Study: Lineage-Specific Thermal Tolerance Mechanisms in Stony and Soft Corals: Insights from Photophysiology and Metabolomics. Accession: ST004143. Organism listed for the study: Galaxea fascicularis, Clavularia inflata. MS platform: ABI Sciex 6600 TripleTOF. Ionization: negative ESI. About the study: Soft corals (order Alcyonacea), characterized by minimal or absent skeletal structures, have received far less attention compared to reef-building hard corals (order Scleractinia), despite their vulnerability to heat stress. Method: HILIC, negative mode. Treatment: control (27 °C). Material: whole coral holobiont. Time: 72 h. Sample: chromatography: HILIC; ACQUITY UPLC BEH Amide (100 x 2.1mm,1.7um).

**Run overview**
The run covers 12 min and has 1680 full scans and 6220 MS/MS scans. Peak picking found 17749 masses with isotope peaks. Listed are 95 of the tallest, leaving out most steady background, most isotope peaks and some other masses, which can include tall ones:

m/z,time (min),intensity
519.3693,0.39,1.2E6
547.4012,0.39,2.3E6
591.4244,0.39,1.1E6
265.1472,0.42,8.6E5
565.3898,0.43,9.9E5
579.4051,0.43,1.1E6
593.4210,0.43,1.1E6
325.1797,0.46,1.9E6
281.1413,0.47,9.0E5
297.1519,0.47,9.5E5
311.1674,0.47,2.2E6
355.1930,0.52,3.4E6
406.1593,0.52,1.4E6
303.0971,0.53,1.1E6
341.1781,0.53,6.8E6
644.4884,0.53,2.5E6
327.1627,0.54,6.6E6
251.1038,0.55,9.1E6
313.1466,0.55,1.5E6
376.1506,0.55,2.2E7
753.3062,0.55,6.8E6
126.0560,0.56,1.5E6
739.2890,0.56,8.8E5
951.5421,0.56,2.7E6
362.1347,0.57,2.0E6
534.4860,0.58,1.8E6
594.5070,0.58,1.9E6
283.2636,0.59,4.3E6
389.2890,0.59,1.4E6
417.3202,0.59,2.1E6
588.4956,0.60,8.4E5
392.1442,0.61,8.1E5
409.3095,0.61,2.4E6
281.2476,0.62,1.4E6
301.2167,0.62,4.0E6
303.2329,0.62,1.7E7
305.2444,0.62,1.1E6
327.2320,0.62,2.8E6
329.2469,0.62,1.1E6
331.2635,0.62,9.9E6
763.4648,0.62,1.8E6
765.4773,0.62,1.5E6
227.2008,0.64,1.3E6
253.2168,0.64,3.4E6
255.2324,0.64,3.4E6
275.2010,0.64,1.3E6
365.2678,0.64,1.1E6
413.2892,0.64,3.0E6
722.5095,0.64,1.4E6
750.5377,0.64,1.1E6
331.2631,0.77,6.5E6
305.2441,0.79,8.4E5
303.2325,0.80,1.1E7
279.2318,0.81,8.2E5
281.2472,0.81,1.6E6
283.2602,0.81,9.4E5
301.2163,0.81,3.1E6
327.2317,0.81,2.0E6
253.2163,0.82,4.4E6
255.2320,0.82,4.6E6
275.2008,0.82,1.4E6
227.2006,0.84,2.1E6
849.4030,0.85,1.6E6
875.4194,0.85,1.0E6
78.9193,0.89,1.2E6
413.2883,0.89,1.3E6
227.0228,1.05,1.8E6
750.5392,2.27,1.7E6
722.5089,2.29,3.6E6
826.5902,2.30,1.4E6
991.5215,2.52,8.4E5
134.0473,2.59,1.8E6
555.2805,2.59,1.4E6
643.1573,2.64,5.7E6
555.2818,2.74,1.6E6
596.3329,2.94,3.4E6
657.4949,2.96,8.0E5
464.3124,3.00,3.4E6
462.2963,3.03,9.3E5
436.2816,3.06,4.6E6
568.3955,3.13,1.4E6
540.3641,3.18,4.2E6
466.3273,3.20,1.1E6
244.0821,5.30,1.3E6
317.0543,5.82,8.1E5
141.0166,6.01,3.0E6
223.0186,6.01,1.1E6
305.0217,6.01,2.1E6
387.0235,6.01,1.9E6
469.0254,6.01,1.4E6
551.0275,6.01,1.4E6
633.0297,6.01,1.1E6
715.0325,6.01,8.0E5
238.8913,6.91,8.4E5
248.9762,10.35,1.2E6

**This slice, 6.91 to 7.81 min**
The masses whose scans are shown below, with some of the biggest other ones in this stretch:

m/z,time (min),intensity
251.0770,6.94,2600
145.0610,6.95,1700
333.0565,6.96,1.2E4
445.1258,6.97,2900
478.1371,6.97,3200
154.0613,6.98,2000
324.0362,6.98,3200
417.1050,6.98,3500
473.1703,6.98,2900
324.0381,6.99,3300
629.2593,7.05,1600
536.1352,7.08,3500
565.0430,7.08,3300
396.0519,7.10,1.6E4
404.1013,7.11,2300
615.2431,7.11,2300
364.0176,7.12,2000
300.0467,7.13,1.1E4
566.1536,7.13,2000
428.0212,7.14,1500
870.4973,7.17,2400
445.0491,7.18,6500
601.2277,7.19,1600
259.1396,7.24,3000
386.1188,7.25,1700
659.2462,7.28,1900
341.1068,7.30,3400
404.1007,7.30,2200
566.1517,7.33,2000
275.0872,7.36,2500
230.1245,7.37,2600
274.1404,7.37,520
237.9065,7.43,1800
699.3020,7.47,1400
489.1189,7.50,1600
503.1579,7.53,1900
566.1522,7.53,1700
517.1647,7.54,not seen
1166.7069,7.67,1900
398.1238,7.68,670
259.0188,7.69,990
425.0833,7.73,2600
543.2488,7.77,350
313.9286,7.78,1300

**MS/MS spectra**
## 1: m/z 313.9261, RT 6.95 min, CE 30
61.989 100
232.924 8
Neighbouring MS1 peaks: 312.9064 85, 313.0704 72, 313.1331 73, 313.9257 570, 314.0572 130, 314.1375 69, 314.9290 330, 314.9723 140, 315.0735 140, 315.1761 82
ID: Reads as inorganic or metal-containing ion. This scan alone may not settle the call. Estimated probability 0.78.

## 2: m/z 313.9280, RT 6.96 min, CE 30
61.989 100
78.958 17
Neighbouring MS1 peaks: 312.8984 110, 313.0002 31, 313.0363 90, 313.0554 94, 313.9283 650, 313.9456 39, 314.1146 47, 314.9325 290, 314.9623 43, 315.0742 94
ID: Reads as inorganic or metal-containing ion. This scan alone may not settle the call. Estimated probability 0.78.

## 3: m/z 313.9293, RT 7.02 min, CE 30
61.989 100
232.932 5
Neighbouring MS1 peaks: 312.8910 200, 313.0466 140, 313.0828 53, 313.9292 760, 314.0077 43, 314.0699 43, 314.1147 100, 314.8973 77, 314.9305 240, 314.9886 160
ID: Reads as inorganic or metal-containing ion. This scan alone may not settle the call. Estimated probability 0.78.

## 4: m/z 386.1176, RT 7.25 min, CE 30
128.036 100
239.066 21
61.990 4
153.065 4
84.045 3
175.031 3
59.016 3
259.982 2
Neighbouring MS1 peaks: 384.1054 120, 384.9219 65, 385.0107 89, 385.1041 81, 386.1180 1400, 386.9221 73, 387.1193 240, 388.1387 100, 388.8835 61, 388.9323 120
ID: Likely formula C15H21N3O9 ([M-H]-, ion C15H20N3O9-). This scan alone may not settle the call. Estimated probability 0.75.
Chance of each structure for C15H21N3O9 [M-H]-: O=C(O)CCC(NC(=O)C(CCC(=O)O)NC(=O)C1CCC(=O)N1)C(=O)O (in silico) (7%); NC(CCC(=O)O)C(=O)NC(CCC(=O)O)C(=O)N1C(=O)CCC1C(=O)O (in silico) (5%); other (88%)
Fragment ions: 239.066 = C10H11N2O5-; 128.036 = C5H6NO3-

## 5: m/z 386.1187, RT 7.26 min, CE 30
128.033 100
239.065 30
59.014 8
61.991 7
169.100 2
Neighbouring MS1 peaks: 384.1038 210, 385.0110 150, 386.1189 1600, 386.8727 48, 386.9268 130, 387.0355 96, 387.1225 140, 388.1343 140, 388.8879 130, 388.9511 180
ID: Best ion formula, uncertain: C15H20N3O9-. This scan alone may not settle the call. Estimated probability 0.79.
Fragment ions: 239.065 = C10H11N2O5-; 128.033 = C5H6NO3-; 59.014 = C2H3O2-

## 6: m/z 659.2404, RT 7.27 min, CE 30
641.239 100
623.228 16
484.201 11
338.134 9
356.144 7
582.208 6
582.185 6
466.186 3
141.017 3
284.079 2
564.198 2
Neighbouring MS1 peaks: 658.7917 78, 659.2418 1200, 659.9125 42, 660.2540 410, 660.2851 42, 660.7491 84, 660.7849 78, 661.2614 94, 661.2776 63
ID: Likely formula C26H40N6O14 ([M-H]-, ion C26H39N6O14-). Estimated probability 0.78.
Fragment ions: 641.239 = C26H37N6O13- (H2O lost); 623.228 = C26H35N6O12- (2 H2O lost); 582.208 = C24H32N5O12- (C2H7NO2 lost)

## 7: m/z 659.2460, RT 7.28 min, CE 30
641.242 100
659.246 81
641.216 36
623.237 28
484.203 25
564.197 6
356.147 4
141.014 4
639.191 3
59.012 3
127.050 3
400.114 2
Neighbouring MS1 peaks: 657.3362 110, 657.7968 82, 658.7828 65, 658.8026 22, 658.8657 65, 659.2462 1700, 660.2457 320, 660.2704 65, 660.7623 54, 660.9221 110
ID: Likely formula C26H40N6O14 ([M-H]-, ion C26H39N6O14-). Estimated probability 0.75.
Fragment ions: 659.246 = C26H39N6O14- (precursor); 641.242 = C26H37N6O13- (H2O lost); 623.237 = C26H35N6O12- (2 H2O lost)

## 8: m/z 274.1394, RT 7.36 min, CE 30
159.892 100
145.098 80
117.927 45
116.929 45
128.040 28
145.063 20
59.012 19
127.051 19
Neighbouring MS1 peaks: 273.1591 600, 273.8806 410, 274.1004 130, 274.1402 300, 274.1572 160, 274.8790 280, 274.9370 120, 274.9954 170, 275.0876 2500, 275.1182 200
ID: Neutral losses: C5H7NO3 to 145.098. By mass alone: 59.012 C2H3O2-. No formula scored well. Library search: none. The spectrum may be mixed.

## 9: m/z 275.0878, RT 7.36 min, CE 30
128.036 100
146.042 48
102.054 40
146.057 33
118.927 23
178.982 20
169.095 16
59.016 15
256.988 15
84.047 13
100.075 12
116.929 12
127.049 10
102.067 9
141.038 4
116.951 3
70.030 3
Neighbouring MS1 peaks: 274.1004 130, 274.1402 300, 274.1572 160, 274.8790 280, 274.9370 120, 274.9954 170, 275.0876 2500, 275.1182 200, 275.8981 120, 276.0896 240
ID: Best ion formula, uncertain: C10H15N2O7-.

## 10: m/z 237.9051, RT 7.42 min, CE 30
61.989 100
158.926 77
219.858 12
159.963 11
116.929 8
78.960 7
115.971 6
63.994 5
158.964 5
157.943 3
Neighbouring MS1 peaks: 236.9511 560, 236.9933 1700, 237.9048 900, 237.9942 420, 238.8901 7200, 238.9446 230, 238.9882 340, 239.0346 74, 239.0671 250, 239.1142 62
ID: Reads as inorganic or metal-containing ion. Estimated probability 0.80.

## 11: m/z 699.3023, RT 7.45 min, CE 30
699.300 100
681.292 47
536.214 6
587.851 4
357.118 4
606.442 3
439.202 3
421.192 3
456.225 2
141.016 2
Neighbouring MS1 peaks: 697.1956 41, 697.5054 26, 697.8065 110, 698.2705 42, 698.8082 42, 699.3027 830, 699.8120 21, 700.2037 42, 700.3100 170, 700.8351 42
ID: Neutral losses: H2O to 681.292. Formula candidates: C25H51N2O20- 0.10. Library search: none.

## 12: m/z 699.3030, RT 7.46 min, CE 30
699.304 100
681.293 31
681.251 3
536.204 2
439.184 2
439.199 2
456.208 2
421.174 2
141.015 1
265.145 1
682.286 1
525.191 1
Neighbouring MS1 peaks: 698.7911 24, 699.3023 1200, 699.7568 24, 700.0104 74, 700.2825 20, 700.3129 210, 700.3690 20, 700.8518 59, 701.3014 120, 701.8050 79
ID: Neutral losses: H2O to 681.293. Formula candidates: C35H47N4O9S- 0.13. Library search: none.

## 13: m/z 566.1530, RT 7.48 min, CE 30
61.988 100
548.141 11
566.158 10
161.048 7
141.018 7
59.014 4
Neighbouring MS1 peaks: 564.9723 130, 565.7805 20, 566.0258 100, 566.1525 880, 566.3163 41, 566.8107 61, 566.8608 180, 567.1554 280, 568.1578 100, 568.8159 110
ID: Neutral losses: H2O to 548.141. Formula candidates: C18H32NO19- 0.61; C25H28NO14- 0.31. If C18H32NO19-: assigned product ions: 548.141 C18H30NO18-, 141.018 C6H5O4-. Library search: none.

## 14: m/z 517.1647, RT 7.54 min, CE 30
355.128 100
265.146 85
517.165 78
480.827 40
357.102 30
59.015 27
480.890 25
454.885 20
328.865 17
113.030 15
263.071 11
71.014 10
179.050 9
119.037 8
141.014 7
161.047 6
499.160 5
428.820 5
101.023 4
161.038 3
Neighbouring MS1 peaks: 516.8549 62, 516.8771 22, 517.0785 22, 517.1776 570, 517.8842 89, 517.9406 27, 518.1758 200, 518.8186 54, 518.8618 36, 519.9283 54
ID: By mass alone: 71.014 C3H3O2-, 59.015 C2H3O2-. No formula scored well. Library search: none.

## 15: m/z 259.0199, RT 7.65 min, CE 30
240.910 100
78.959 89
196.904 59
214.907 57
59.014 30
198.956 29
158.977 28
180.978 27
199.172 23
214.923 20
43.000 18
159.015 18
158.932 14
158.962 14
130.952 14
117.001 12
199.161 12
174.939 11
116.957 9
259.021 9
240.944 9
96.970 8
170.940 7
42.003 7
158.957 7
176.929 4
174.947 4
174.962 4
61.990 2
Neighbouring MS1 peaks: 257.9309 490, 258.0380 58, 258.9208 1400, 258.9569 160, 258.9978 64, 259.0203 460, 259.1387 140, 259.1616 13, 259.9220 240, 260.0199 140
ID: Best ion formula, uncertain: C6H12O9P-. This scan alone may not settle the call. Some main peaks are unassigned, so the spectrum may be mixed. The spectrum may be mixed.

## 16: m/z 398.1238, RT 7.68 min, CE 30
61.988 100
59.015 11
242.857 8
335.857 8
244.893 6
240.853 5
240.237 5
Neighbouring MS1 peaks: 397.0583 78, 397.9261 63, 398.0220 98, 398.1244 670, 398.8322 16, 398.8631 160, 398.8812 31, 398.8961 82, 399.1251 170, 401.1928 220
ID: By mass alone: 59.015 C2H3O2-. Formula candidates: C21H20NO7- 0.36. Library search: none.

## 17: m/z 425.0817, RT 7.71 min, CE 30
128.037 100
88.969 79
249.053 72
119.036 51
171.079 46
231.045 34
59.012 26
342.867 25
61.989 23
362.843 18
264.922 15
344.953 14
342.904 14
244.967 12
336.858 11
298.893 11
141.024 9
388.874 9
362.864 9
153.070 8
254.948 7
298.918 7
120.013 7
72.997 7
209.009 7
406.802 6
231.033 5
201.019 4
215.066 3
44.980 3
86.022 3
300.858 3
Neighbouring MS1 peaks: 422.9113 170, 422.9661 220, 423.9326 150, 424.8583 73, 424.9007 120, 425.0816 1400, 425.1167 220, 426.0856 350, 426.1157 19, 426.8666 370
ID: Neutral losses: C6H8O6 to 249.053. By mass alone: 59.012 C2H3O2-. No formula scored well. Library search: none.

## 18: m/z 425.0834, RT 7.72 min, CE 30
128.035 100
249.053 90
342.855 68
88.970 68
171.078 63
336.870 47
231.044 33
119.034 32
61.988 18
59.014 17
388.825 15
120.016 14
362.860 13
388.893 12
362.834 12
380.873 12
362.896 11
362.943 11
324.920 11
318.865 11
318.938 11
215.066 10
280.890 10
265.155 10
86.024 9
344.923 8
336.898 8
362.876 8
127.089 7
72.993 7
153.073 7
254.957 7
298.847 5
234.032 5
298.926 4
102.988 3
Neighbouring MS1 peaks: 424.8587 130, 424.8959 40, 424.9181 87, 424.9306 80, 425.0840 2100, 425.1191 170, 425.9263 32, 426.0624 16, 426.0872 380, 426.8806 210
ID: Neutral losses: C6H8O6 to 249.053. By mass alone: 86.024 C3H4NO2-, 72.993 C2HO3-, 59.014 C2H3O2-. No formula scored well. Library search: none.

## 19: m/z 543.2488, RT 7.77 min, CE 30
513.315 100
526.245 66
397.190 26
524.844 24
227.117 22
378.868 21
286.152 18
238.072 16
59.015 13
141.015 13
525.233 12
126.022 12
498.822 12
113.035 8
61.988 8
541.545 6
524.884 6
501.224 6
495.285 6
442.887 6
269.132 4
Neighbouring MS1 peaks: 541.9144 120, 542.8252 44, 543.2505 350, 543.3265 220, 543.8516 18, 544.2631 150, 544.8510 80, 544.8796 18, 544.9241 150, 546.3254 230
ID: Neutral losses: C6H10O4 to 397.190. By mass alone: 59.015 C2H3O2-. No formula scored well. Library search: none.

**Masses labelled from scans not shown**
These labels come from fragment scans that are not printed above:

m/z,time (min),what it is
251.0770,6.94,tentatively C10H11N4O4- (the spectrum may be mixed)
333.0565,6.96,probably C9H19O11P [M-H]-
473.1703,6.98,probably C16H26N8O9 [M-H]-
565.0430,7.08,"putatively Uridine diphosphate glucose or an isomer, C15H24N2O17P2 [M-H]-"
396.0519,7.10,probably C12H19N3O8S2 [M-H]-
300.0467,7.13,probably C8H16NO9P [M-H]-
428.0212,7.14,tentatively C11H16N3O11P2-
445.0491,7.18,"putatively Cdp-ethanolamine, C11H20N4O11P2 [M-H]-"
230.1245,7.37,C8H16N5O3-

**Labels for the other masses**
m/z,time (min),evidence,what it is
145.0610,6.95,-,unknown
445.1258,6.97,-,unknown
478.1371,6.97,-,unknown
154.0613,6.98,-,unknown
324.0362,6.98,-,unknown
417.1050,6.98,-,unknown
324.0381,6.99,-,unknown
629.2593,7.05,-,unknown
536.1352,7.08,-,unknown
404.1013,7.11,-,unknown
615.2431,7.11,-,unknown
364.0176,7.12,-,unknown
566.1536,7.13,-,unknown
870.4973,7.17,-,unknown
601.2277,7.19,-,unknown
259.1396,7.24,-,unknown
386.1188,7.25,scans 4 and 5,probably C15H21N3O9 [M-H]-
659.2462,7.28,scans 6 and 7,probably C26H40N6O14 [M-H]-
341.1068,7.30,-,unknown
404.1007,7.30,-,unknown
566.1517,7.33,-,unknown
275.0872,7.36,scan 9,tentatively C10H15N2O7-
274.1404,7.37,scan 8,unknown
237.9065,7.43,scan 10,probably an inorganic or metal-containing ion
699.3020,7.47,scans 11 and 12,unknown
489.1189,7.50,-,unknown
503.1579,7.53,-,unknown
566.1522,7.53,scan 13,unknown
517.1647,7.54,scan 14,unknown
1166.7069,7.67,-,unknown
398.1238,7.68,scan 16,unknown
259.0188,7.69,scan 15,tentatively C6H12O9P- (the spectrum may be mixed)
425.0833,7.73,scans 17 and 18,unknown
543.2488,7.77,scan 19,unknown
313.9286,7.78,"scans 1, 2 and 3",probably an inorganic or metal-containing ion